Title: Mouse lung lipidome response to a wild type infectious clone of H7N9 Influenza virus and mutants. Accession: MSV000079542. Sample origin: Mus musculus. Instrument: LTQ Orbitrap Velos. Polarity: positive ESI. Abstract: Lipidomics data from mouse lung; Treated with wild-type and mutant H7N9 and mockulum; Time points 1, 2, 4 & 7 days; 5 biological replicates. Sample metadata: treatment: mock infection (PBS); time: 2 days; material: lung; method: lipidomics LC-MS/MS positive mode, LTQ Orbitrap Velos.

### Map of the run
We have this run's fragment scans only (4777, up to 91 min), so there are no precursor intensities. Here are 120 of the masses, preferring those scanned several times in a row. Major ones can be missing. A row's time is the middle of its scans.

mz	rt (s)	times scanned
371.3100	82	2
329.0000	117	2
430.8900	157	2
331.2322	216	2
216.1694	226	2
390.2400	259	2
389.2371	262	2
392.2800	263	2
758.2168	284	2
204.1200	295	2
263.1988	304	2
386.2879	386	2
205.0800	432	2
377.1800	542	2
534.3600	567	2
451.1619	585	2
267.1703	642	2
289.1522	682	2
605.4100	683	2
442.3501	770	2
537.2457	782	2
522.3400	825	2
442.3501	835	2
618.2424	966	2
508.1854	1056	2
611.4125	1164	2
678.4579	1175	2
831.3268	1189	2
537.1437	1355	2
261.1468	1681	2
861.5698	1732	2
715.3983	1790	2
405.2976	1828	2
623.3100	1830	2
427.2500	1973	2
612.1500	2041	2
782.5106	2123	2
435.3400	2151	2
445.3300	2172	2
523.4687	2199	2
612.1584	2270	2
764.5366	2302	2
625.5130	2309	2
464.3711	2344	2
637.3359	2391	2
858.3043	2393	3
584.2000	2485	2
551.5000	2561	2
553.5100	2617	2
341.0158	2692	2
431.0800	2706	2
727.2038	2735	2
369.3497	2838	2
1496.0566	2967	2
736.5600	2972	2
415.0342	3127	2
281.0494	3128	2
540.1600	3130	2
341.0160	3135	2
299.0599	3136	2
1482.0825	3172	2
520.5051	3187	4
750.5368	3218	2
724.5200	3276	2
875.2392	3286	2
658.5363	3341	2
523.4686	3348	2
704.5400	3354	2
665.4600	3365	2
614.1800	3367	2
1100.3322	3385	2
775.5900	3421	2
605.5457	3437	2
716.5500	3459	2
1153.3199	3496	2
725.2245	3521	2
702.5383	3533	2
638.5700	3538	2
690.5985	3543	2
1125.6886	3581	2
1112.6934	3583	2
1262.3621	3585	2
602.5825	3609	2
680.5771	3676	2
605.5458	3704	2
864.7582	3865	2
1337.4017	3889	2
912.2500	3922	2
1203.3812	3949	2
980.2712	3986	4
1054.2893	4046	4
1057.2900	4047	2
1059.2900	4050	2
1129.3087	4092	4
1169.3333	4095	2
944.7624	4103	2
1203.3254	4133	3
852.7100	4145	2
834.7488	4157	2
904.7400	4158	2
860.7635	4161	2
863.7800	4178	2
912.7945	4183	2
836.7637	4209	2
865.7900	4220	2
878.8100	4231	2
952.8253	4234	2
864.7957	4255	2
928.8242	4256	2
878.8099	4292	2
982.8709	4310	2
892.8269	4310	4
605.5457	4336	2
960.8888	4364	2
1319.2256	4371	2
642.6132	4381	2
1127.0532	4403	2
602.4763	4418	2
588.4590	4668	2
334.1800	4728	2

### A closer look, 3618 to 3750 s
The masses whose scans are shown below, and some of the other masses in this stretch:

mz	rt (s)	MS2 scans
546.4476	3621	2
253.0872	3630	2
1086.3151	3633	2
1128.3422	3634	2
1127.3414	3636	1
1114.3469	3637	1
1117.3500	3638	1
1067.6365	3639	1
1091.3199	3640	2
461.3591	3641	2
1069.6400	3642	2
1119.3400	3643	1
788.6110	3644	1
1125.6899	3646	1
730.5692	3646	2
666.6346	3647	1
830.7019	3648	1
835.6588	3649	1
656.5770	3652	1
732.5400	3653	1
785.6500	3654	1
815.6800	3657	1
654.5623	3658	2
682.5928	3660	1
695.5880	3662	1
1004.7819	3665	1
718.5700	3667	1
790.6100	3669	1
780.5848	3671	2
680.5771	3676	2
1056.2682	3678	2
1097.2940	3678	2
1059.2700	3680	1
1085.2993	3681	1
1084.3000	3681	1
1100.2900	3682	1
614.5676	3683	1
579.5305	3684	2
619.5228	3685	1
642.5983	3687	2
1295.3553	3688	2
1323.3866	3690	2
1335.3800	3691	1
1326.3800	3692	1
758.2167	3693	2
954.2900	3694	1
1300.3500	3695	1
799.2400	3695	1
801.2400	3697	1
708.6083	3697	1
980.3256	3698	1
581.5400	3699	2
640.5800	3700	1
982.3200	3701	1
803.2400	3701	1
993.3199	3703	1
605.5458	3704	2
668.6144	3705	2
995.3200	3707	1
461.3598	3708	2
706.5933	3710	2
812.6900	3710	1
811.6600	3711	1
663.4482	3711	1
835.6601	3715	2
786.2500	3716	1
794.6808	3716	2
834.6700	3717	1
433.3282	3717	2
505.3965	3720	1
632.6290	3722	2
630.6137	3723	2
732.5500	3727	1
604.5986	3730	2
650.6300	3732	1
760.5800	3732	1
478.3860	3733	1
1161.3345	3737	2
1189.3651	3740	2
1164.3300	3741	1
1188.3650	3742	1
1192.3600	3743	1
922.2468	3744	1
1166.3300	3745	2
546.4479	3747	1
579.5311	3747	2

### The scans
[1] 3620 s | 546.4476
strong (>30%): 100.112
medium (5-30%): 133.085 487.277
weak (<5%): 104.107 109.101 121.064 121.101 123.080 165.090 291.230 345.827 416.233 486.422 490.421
The ion is C34H60NO4+. (p = 0.95)

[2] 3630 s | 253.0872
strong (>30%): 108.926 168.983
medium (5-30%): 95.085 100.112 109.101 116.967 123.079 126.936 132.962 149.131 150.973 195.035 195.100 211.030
Fragments with one fitting formula: 149.131 C11H17+, 123.079 C8H11O+, 109.101 C8H13+, 95.085 C7H11+.

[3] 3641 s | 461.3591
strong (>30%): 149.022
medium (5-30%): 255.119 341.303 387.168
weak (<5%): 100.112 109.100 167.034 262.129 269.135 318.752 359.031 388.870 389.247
Ion C29H49O4+, likely [M+H]+ of C29H48O4; structure open. (p = 0.90).
Chance of each structure for C29H48O4 [M+H]+:
16% 1-O-decyl 2-O-undecyl benzene-1,2-dicarboxylate, CCCCCCCCCCCOC(=O)c1ccccc1C(=O)OCCCCCCCCCC
10% 2-henicosoxycarbonylbenzoic acid, CCCCCCCCCCCCCCCCCCCCCOC(=O)c1ccccc1C(=O)O
3% 2-O-heptan-2-yl 1-O-tetradecyl benzene-1,2-dicarboxylate, CCCCCCCCCCCCCCOC(=O)c1ccccc1C(=O)OC(C)CCCCC
71% not listed

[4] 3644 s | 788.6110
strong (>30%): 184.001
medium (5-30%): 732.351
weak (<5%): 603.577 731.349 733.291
Best ion formula, uncertain: C44H87NO8P+.

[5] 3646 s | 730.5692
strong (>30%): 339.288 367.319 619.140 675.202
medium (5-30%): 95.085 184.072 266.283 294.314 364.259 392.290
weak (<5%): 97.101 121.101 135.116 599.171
The ion is C41H81NO7P+. (p = 1.00) Likely class: Glycerophospholipids.

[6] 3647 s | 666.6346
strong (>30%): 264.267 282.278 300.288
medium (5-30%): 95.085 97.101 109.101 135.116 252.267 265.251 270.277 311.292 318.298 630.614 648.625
Ion C42H84NO4+, likely [M+H]+ of C42H83NO4; structure open. (p = 0.93) Likely class: Organooxygen compounds.

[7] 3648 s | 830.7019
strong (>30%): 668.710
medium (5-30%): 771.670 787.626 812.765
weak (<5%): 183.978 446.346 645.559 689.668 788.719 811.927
Best ion formula, uncertain: C47H97N3O6P+. This ion alone may not settle the call.

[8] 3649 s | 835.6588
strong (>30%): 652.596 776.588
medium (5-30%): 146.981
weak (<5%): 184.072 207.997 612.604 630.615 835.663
Lipid SM 42:2;O2 (C47H93N2O6P, [M+Na]+); chains and positions are not fixed. (p = 0.94)

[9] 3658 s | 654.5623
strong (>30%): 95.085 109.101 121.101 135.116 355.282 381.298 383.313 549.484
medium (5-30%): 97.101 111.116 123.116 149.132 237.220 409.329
Best ion formula, uncertain: C39H76NO6+.

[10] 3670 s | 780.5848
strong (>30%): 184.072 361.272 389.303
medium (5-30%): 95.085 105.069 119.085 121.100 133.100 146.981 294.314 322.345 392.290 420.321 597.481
The ion is C45H83NO7P+. (p = 1.00) Likely class: Glycerophospholipids.

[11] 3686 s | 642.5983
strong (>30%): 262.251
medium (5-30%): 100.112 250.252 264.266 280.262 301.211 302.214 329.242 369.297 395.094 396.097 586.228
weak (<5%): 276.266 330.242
Best ion formula, uncertain: C39H80NO5+. A better scan would help confirm this. (p = 0.83)

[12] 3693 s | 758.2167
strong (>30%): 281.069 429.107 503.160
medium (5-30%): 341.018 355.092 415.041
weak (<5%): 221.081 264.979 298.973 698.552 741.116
Reads as siloxane background ion. A better scan would help confirm this. (p = 0.93)

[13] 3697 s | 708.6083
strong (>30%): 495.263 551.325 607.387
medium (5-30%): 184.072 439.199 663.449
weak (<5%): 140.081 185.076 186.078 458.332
Best ion formula, uncertain: C43H82NO6+. This spectrum alone may not be enough to confirm it. Some main peaks are unassigned, so the spectrum may be mixed.

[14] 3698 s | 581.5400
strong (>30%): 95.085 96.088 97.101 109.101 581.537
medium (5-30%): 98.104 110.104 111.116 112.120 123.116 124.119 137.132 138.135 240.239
Fragments with one fitting formula: 123.116 C9H15+, 111.116 C8H15+, 109.101 C8H13+, 97.101 C7H13+, 95.085 C7H11+.

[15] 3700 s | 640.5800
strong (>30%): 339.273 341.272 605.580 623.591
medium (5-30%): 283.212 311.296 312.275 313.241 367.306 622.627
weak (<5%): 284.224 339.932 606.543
Best ion formula, uncertain: C39H78NO5+. A better scan would help confirm this.

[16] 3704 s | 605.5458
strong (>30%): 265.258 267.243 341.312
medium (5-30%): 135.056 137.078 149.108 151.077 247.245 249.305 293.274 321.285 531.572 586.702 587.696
Best ion formula, uncertain: C39H73O4+.

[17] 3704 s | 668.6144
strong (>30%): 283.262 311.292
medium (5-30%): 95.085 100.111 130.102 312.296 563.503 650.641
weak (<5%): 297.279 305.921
Best ion formula, uncertain: C41H82NO5+.

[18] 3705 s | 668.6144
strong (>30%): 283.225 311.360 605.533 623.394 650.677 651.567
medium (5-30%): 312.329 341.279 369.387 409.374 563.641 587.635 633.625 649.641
Best ion formula, uncertain: C41H82NO5+.

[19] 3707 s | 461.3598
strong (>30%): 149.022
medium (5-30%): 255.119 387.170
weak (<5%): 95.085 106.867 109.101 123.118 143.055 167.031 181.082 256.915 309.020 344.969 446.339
Ion C29H49O4+, likely [M+H]+ of C29H48O4; structure open. (p = 0.88). Likely class: Benzene and substituted derivatives.
Chance of each structure for C29H48O4 [M+H]+:
16% 1-O-decyl 2-O-undecyl benzene-1,2-dicarboxylate, CCCCCCCCCCCOC(=O)c1ccccc1C(=O)OCCCCCCCCCC
10% 2-henicosoxycarbonylbenzoic acid, CCCCCCCCCCCCCCCCCCCCCOC(=O)c1ccccc1C(=O)O
3% 2-O-heptan-2-yl 1-O-tetradecyl benzene-1,2-dicarboxylate, CCCCCCCCCCCCCCOC(=O)c1ccccc1C(=O)OC(C)CCCCC
71% not listed

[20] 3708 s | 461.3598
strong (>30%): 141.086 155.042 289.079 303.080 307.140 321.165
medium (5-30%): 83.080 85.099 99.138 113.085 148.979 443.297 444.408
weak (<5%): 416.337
The ion is C29H49O4+. A better scan would help confirm this. Some main peaks are unassigned, so the spectrum may be mixed.

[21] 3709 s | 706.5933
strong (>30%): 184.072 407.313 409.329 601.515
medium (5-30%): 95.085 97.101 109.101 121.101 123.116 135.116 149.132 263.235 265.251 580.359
Fragments with one fitting formula: 135.116 C10H15+, 123.116 C9H15+, 121.101 C9H13+, 109.101 C8H13+, 95.085 C7H11+.

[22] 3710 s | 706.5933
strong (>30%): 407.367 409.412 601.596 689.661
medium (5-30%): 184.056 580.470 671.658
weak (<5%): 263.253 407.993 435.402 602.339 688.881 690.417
The ion is C43H80NO6+. A better scan would help confirm this.

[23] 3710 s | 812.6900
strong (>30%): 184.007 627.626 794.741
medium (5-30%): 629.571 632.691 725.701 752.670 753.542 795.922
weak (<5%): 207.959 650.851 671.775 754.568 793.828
Best ion formula, uncertain: C48H94NO8+. A better scan would help confirm this.

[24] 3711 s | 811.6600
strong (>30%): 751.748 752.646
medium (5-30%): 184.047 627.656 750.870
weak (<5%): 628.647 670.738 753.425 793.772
Best ion formula, uncertain: C47H92N2O6P+. A better scan would help confirm this. Some main peaks are unassigned, so the spectrum may be mixed.

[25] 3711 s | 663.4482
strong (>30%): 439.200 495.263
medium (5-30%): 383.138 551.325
[M+H]+ of C42H63O4P; probably Tris(2,4-di-tert-butylphenyl)phosphate, CC(C)(C)c1ccc(OP(=O)(Oc2ccc(C(C)(C)C)cc2C(C)(C)C)Oc2ccc(C(C)(C)C)cc2C(C)(C)C)c(C(C)(C)C)c1 or a near isomer. (p = 0.83). Likely class: Organic phosphoric acids and derivatives.
Chance of each structure for C42H63O4P [M+H]+:
43% Tris(2,4-di-tert-butylphenyl)phosphate, CC(C)(C)c1ccc(OP(=O)(Oc2ccc(C(C)(C)C)cc2C(C)(C)C)Oc2ccc(C(C)(C)C)cc2C(C)(C)C)c(C(C)(C)C)c1
3% tris(3,5-ditert-butylphenyl) phosphate, CC(C)(C)c1cc(OP(=O)(Oc2cc(C(C)(C)C)cc(C(C)(C)C)c2)Oc2cc(C(C)(C)C)cc(C(C)(C)C)c2)cc(C(C)(C)C)c1
54% not listed

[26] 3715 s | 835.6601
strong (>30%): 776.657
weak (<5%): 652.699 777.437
The ion is C47H93N2NaO6P+. A better scan would help confirm this.

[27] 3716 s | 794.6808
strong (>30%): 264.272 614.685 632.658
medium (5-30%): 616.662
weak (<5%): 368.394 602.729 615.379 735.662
The ion is C48H92NO7+. A better scan would help confirm this.

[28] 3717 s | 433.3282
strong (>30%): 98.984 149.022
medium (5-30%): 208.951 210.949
Best ion formula, uncertain: C27H45O4+. Some main peaks are unassigned, so the spectrum may be mixed.

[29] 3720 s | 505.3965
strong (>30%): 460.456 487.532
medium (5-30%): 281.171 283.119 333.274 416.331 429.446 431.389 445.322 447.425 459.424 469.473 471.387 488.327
Best ion formula, uncertain: C30H53N2O4+. A better scan would help confirm this. Some main peaks are unassigned, so the spectrum may be mixed.

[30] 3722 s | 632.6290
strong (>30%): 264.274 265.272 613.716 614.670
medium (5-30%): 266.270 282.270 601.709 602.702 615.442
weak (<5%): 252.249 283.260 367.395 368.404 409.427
The ion is C42H82NO2+. A better scan would help confirm this. Some main peaks are unassigned, so the spectrum may be mixed.

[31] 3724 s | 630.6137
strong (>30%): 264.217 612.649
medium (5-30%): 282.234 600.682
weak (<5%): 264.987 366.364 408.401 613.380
The ion is C42H80NO2+. A better scan would help confirm this. Some main peaks are unassigned, so the spectrum may be mixed.

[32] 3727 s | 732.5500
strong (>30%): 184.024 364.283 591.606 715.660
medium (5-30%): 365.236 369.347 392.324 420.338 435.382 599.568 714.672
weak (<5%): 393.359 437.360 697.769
Best ion formula, uncertain: C40H79NO8P+. A better scan would help confirm this.

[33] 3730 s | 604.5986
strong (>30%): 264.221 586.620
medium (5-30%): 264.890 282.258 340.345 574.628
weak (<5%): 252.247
The ion is C40H78NO2+. A better scan would help confirm this. Some main peaks are unassigned, so the spectrum may be mixed.

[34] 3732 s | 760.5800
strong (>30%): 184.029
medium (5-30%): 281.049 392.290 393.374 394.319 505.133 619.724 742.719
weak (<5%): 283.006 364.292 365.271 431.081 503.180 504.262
The ion is C42H83NO8P+.

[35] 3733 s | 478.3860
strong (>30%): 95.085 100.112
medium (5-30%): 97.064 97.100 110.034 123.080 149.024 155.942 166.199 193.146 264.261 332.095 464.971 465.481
Best ion formula, uncertain: C29H52NO4+. (p = 0.66)

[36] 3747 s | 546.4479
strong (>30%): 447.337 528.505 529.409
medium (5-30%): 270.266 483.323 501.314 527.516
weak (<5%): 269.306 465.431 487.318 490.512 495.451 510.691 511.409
Best ion formula, uncertain: C34H60NO4+.

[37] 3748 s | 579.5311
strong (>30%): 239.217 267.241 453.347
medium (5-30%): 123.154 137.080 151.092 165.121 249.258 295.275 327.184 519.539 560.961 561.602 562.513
The ion is C37H71O4+. A better scan would help confirm this.

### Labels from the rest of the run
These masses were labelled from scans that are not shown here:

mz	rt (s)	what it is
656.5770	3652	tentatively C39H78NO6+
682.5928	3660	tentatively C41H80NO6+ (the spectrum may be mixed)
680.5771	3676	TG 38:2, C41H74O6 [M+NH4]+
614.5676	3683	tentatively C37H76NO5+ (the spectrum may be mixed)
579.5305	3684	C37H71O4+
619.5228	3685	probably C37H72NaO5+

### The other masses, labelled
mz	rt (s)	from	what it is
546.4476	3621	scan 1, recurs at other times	C34H60NO4+ (perhaps background, or a peak's tail)
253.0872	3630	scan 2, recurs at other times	no label (perhaps background, or a peak's tail)
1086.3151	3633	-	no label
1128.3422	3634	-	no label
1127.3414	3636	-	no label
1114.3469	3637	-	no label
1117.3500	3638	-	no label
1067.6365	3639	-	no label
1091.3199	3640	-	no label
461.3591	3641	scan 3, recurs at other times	probably C29H48O4 [M+H]+ (perhaps background, or a peak's tail)
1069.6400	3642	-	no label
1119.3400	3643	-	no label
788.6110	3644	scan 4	tentatively C44H87NO8P+
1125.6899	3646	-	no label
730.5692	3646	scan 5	C41H81NO7P+
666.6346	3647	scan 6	probably C42H83NO4 [M+H]+
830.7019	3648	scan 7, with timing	probably [M+NH4]+ of the molecule that gives 835.6588 (SM 42:2;O2)
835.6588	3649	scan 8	SM 42:2;O2, C47H93N2O6P [M+Na]+
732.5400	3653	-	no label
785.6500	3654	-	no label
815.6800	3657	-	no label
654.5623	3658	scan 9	tentatively C39H76NO6+
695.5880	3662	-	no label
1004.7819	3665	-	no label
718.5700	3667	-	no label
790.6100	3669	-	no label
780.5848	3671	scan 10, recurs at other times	C45H83NO7P+ (perhaps background, or a peak's tail)
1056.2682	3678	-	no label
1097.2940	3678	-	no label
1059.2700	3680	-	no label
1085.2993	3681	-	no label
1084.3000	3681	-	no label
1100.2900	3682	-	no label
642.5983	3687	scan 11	tentatively C39H80NO5+
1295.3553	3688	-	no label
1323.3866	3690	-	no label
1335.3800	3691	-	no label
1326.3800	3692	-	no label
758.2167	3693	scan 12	probably a siloxane background ion
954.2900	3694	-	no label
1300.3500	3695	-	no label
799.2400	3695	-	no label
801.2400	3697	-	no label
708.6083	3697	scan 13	tentatively C43H82NO6+ (the spectrum may be mixed)
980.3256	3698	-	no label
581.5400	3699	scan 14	no label
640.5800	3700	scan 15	tentatively C39H78NO5+
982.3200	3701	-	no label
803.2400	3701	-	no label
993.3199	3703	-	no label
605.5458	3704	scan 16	tentatively C39H73O4+
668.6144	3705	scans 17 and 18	tentatively C41H82NO5+
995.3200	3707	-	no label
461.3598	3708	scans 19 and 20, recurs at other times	probably C29H48O4 [M+H]+ (perhaps background, or a peak's tail)
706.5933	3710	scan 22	probably C43H80NO6+
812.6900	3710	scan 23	tentatively C48H94NO8+
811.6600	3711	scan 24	tentatively C47H92N2O6P+ (the spectrum may be mixed)
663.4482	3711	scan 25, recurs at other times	likely Tris(2,4-di-tert-butylphenyl)phosphate or an isomer, C42H63O4P [M+H]+, usually a lab contaminant (perhaps background, or a peak's tail)
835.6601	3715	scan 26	probably C47H93N2NaO6P+
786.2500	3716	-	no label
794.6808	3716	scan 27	probably C48H92NO7+
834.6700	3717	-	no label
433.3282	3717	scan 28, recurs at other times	tentatively C27H45O4+ (the spectrum may be mixed) (perhaps background, or a peak's tail)
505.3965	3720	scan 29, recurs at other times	tentatively C30H53N2O4+ (the spectrum may be mixed) (perhaps background, or a peak's tail)
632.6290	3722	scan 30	probably C42H82NO2+ (the spectrum may be mixed)
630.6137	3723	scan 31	probably C42H80NO2+ (the spectrum may be mixed)
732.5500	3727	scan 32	tentatively C40H79NO8P+
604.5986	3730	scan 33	probably C40H78NO2+ (the spectrum may be mixed)
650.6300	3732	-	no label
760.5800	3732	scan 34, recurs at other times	probably C42H83NO8P+ (perhaps background, or a peak's tail)
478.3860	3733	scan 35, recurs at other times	tentatively C29H52NO4+ (perhaps background, or a peak's tail)
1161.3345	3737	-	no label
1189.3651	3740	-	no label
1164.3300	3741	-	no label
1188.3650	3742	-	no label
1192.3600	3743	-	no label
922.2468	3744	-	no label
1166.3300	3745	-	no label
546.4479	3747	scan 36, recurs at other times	tentatively C34H60NO4+ (perhaps background, or a peak's tail)
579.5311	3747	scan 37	probably C37H71O4+

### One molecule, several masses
- At 3649 s, 2 masses probably come from one molecule, SM 42:2;O2 (C47H93N2O6P): 835.6588 [M+Na]+ and 830.7019 [M+NH4]+.